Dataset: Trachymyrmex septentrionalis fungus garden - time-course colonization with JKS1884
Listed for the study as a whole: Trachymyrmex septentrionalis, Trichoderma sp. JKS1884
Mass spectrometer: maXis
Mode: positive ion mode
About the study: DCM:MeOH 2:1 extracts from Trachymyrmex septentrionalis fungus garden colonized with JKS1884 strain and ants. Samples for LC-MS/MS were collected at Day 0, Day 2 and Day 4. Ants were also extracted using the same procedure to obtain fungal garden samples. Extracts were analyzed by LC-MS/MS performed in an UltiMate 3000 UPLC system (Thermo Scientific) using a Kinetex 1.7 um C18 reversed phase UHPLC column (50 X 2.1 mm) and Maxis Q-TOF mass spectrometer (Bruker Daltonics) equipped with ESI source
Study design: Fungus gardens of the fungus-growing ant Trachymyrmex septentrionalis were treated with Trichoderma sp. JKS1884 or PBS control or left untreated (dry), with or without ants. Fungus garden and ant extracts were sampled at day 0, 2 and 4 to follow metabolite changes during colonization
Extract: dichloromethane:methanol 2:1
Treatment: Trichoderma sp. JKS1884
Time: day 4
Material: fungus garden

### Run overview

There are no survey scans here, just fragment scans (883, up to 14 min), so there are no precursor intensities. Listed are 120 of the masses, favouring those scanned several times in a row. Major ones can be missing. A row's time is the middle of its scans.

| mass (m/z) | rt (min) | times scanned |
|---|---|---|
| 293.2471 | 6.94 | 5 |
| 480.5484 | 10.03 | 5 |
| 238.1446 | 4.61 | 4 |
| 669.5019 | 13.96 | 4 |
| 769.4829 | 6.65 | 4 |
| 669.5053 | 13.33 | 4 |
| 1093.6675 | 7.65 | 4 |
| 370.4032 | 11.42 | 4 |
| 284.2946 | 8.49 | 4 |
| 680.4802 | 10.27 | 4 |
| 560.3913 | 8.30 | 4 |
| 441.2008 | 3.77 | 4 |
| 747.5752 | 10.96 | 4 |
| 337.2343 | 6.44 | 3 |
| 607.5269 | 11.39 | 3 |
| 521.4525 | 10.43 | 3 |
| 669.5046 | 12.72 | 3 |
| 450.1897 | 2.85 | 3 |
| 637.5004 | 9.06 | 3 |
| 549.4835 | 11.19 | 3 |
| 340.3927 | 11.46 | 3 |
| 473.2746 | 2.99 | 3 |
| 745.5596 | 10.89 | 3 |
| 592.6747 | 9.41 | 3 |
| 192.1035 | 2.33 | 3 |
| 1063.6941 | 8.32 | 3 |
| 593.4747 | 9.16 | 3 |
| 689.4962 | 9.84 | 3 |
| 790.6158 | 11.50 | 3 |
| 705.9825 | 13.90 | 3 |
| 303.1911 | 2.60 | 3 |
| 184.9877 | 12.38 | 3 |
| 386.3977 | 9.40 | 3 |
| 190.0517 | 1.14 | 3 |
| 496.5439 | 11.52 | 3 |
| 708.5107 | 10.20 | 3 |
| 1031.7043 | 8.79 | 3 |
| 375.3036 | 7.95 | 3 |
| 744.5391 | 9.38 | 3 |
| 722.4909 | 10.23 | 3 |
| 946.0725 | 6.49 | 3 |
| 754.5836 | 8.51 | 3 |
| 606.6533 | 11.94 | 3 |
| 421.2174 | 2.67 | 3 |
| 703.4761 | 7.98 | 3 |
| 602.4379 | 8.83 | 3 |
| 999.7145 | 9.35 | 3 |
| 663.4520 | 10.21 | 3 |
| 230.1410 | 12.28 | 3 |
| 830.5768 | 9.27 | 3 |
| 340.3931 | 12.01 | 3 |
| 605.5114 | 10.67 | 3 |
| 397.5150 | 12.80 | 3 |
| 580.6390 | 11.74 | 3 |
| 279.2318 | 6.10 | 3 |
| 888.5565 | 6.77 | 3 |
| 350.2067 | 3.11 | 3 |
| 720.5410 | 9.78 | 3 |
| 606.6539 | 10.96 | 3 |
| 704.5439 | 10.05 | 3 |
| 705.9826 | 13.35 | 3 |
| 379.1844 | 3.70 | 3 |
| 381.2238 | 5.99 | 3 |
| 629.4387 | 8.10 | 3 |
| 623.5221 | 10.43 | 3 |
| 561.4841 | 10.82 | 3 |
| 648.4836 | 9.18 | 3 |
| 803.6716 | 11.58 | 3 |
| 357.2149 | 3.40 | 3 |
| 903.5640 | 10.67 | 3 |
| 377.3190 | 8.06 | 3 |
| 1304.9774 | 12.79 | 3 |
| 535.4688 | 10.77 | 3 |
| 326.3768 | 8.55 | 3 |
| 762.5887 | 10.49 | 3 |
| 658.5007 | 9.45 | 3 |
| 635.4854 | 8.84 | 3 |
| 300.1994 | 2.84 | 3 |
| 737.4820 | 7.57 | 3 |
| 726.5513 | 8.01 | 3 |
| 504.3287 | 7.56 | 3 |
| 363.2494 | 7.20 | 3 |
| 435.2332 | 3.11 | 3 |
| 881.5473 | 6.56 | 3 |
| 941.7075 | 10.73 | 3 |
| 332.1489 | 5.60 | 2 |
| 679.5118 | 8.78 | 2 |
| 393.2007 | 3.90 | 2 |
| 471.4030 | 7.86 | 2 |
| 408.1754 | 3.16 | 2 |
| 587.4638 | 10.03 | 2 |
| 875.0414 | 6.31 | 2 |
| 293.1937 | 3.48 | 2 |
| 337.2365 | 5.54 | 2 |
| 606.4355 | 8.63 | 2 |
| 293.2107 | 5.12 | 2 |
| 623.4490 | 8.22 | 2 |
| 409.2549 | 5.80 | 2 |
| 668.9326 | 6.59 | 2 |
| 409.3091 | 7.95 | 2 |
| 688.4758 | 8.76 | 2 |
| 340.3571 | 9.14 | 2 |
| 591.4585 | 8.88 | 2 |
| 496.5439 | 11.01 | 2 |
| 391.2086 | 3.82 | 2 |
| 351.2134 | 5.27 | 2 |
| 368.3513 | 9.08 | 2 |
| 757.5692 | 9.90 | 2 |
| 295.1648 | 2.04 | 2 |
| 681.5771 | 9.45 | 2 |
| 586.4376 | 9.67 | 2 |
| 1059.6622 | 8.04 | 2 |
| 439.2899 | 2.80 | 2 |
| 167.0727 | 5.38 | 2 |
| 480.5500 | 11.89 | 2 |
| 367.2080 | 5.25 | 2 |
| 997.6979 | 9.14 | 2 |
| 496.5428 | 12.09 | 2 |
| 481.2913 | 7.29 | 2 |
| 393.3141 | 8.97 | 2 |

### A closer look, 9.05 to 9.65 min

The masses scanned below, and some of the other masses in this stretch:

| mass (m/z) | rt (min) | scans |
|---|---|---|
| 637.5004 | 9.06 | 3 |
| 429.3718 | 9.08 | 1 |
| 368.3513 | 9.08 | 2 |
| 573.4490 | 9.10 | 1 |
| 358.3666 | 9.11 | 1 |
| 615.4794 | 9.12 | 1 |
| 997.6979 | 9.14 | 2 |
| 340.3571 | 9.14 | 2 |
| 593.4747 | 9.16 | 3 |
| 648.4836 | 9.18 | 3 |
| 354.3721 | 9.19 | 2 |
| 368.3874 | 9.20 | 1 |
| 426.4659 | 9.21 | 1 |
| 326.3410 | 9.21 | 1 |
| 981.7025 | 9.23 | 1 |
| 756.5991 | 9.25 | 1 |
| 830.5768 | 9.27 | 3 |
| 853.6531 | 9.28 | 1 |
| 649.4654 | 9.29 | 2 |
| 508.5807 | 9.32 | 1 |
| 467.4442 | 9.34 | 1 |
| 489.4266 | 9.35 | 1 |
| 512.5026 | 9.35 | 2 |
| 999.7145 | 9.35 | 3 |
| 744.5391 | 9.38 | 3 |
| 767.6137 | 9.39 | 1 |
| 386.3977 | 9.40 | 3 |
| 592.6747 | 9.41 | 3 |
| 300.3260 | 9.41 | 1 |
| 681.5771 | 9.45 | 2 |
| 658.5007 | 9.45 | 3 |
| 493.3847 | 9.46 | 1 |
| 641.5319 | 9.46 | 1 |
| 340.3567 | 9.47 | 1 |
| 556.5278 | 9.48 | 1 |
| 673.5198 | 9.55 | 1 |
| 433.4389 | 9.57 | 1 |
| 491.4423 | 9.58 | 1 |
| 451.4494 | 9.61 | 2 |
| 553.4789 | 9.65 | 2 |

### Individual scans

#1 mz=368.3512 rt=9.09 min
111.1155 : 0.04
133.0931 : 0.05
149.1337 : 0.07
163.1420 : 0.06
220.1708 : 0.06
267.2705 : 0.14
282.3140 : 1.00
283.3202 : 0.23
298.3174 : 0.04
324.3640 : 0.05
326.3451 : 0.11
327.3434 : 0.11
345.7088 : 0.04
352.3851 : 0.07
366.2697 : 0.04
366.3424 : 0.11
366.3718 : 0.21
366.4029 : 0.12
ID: Ion formula C23H46NO2+; adduct and structure open. This scan alone may not settle the call.

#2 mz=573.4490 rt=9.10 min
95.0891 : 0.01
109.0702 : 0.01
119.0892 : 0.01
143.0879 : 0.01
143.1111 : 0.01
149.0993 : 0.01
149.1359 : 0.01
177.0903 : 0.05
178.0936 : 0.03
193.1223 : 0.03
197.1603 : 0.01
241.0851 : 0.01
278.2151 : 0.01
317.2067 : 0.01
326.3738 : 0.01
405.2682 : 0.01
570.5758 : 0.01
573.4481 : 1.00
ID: Tentative composition C34H62NaO5+. This scan alone may not settle the call.

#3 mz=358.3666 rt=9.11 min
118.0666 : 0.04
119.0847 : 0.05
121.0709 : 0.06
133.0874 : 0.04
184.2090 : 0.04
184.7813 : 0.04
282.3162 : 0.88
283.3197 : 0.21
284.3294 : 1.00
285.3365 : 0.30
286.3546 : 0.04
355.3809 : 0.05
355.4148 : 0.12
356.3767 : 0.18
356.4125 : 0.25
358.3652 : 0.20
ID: Ion formula C22H48NO2+; adduct and structure open. This scan alone may not settle the call.

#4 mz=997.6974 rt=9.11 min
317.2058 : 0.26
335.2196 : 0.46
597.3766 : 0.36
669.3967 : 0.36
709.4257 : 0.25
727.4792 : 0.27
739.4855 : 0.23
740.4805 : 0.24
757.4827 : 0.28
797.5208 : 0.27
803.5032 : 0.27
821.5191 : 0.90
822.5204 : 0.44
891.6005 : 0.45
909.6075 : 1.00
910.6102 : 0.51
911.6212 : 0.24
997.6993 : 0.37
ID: Tentative composition C61H99NaO7P+. This ion alone may not settle the call.

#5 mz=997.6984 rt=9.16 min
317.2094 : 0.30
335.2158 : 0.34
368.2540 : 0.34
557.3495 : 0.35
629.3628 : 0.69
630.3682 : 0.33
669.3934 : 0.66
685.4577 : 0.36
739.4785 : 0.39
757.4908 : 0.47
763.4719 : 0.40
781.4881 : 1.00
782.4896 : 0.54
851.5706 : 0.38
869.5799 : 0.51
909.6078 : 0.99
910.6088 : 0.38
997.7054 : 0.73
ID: Tentative composition C61H99NaO7P+. This ion alone may not settle the call.
Annotated peaks:
- 997.7054 C61H99NaO7P+ precursor
- 851.5706 C53H81NaO5P+
- 739.4785 C44H68O7P+
- 685.4577 C39H67NaO6P+
- 317.2094 C18H30NaO3+

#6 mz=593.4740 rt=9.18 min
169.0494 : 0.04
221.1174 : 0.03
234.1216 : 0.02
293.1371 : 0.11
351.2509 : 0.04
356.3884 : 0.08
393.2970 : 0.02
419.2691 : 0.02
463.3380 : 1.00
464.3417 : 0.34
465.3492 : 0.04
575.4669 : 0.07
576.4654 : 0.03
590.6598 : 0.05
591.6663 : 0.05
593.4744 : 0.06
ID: Candidate ion formulas, none certain: C31H65N2O8+ 0.10. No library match.

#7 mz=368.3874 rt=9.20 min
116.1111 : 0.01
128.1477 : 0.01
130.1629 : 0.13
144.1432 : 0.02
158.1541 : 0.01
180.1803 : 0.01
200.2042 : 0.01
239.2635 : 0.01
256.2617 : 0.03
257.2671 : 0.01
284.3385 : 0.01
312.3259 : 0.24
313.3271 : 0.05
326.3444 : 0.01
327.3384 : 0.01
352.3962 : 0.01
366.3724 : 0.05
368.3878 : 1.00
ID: Tentative composition C24H50NO+. This scan alone may not settle the call.

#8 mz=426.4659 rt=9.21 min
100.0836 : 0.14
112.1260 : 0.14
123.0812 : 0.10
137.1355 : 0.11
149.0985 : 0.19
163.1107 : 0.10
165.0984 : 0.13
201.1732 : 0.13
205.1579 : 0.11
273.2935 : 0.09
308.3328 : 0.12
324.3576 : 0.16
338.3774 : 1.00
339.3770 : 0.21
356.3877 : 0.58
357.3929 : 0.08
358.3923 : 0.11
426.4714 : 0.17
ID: Tentative composition C28H60NO+. This scan alone may not settle the call.

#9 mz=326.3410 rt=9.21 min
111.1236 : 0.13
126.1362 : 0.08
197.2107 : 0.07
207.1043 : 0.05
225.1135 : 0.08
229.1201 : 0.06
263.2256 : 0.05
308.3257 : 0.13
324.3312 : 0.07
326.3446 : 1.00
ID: Tentative composition C21H44NO+.

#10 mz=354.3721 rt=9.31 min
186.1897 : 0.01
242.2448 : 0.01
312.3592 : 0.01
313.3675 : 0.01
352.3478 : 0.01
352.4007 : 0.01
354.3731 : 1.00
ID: Ion formula C23H48NO+; adduct and structure open. This scan alone may not settle the call.

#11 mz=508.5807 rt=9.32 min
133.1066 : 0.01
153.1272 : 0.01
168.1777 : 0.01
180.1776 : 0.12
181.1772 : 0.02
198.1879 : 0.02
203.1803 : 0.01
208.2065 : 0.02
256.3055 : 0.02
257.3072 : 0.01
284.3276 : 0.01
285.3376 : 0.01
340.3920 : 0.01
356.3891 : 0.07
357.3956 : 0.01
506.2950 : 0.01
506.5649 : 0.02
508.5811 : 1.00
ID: Ion formula C35H74N+; adduct and structure open. This scan alone may not settle the call.

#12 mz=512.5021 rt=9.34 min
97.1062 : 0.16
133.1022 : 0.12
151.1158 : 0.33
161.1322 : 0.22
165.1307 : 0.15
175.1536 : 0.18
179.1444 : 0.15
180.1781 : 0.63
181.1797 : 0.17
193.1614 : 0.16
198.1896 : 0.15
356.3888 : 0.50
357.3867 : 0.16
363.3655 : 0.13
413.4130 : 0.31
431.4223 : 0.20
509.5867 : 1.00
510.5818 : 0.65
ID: Tentative composition C32H66NO3+. Much of the strong signal is not assigned to this ion.

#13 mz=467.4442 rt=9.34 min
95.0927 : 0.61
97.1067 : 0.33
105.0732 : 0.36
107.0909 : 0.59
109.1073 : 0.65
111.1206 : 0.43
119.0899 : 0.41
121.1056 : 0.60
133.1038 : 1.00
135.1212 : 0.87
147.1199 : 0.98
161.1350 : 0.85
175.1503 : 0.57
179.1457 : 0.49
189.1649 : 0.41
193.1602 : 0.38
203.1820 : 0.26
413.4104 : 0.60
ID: Formula: undetermined. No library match.

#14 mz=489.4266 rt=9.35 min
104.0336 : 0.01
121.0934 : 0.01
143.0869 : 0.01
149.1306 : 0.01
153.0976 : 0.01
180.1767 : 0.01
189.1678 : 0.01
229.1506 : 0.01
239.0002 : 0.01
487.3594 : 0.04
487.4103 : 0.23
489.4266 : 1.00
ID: Tentative composition C30H58NaO3+. This ion alone may not settle the call.

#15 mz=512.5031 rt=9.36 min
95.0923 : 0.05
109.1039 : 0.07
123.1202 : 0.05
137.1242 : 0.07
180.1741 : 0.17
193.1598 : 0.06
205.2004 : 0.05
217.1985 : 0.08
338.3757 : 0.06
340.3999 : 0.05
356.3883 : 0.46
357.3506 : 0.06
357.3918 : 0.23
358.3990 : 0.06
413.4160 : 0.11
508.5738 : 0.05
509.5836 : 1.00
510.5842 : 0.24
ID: Tentative composition C32H66NO3+. Much of the strong signal is not assigned to this ion.

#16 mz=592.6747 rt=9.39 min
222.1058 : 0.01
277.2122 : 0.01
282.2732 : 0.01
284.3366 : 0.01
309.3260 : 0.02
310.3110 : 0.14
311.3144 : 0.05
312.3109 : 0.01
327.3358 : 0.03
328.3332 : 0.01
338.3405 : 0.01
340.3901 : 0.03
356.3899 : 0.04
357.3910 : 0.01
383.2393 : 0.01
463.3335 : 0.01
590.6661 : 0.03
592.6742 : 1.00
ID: Tentative composition C41H86N+.

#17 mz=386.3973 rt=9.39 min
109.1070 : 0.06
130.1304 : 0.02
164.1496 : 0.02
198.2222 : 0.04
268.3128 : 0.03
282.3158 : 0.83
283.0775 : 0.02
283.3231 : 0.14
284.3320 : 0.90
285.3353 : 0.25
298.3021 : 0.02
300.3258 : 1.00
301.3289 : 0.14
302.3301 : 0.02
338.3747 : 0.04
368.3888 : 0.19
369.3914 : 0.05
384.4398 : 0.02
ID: Likely formula C24H51NO2 ([M+H]+, ion C24H52NO2+).
Annotated peaks:
- 368.3888 C24H50NO+ loss of H2O
- 300.3258 C19H42NO+ loss of C5H10O
- 284.3320 C19H42N+
- 282.3158 C19H40N+

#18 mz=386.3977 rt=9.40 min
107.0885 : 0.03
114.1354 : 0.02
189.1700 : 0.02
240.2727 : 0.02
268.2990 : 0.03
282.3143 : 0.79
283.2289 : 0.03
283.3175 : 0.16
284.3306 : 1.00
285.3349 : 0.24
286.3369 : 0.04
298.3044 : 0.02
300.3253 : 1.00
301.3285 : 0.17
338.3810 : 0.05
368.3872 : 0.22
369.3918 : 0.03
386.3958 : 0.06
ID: Tentative composition C24H52NO2+. This ion alone may not settle the call.

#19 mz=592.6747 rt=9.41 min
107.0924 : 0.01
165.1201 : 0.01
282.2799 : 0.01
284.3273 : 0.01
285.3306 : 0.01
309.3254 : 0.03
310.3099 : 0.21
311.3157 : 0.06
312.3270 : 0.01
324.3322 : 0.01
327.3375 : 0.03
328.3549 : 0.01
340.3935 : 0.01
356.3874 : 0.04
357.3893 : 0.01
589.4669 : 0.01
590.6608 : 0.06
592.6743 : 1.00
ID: Tentative composition C41H86N+.

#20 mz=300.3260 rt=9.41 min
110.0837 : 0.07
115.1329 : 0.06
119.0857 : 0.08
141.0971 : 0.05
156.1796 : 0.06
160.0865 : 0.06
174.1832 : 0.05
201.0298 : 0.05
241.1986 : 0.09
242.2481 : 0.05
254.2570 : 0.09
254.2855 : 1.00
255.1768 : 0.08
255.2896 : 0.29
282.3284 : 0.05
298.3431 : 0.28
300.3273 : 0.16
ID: Likely formula C19H41NO ([M+H]+, ion C19H42NO+). This scan alone may not settle the call.
Annotated peaks:
- 300.3273 C19H42NO+ precursor
- 254.2855 C17H36N+ loss of C2H6O
- 242.2481 C15H32NO+ loss of C4H10

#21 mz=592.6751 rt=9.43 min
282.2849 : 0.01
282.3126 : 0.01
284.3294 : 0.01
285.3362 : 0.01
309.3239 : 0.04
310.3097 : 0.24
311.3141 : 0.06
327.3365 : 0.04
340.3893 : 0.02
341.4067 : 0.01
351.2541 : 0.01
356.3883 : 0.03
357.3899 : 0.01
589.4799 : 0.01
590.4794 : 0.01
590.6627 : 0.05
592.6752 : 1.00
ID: Tentative composition C41H86N+.

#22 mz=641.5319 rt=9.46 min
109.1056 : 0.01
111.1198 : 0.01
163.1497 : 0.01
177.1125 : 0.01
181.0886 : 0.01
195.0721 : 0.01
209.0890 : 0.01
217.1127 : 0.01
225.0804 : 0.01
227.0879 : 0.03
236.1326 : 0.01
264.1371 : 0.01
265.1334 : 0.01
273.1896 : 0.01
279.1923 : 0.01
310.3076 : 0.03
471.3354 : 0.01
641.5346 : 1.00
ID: By mass alone: 163.1497 C12H19+. Formula: undetermined. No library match.

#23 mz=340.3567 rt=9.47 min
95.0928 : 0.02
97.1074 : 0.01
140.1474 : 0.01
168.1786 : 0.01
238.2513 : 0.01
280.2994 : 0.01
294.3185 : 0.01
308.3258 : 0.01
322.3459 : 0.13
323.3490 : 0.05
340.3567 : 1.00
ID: Ion formula C22H46NO+; adduct and structure open. This scan alone may not settle the call.

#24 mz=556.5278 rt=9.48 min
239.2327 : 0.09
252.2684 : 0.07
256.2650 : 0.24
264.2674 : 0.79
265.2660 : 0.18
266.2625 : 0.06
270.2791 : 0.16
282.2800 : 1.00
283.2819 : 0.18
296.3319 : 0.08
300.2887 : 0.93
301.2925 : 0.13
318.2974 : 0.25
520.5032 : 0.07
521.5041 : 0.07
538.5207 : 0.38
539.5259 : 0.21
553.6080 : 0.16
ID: Ion formula C34H70NO4+; adduct and structure open. This scan alone may not settle the call.

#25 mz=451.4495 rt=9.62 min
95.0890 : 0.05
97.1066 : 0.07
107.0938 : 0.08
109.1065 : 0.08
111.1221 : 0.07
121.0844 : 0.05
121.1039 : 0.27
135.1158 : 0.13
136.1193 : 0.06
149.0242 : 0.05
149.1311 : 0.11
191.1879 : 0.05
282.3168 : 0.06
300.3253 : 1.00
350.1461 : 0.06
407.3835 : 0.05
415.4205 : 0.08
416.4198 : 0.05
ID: Tentative composition C30H59O2+. This scan alone may not settle the call. Much of the strong signal is not assigned to this ion.

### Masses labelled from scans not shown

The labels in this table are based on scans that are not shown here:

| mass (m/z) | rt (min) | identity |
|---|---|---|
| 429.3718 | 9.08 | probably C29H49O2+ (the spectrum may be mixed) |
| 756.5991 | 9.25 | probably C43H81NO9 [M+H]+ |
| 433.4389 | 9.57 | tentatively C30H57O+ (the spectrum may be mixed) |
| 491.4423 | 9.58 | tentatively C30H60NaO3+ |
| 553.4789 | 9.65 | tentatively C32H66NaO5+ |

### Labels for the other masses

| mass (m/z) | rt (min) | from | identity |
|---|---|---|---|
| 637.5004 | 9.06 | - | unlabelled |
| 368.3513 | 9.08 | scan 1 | probably C23H46NO2+ |
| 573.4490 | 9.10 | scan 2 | tentatively C34H62NaO5+ |
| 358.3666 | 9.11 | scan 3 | probably C22H48NO2+ |
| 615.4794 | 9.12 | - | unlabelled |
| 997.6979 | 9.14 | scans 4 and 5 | tentatively C61H99NaO7P+ |
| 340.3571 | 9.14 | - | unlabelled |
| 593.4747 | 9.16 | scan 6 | unlabelled |
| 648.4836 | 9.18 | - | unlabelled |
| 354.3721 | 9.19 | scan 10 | probably C23H48NO+ |
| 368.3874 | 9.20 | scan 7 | tentatively C24H50NO+ |
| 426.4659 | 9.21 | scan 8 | tentatively C28H60NO+ |
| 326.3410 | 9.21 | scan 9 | tentatively C21H44NO+ |
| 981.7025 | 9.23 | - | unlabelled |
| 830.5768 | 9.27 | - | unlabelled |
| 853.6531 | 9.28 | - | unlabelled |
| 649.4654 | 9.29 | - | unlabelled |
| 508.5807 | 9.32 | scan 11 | probably C35H74N+ |
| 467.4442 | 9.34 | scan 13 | unlabelled |
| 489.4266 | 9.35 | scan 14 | tentatively C30H58NaO3+ |
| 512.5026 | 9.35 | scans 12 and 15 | tentatively C32H66NO3+ (the spectrum may be mixed) |
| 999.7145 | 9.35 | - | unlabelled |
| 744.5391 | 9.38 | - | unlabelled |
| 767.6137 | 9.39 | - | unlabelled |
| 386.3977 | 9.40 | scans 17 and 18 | probably C24H51NO2 [M+H]+ |
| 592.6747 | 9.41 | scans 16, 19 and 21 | tentatively C41H86N+ |
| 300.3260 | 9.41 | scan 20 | probably C19H41NO [M+H]+ |
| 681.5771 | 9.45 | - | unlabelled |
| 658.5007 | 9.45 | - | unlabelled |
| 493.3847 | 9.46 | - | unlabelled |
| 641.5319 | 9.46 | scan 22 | unlabelled |
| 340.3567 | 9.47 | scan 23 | probably C22H46NO+ |
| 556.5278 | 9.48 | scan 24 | probably C34H70NO4+ |
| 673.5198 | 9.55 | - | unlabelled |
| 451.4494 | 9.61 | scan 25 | tentatively C30H59O2+ (the spectrum may be mixed) |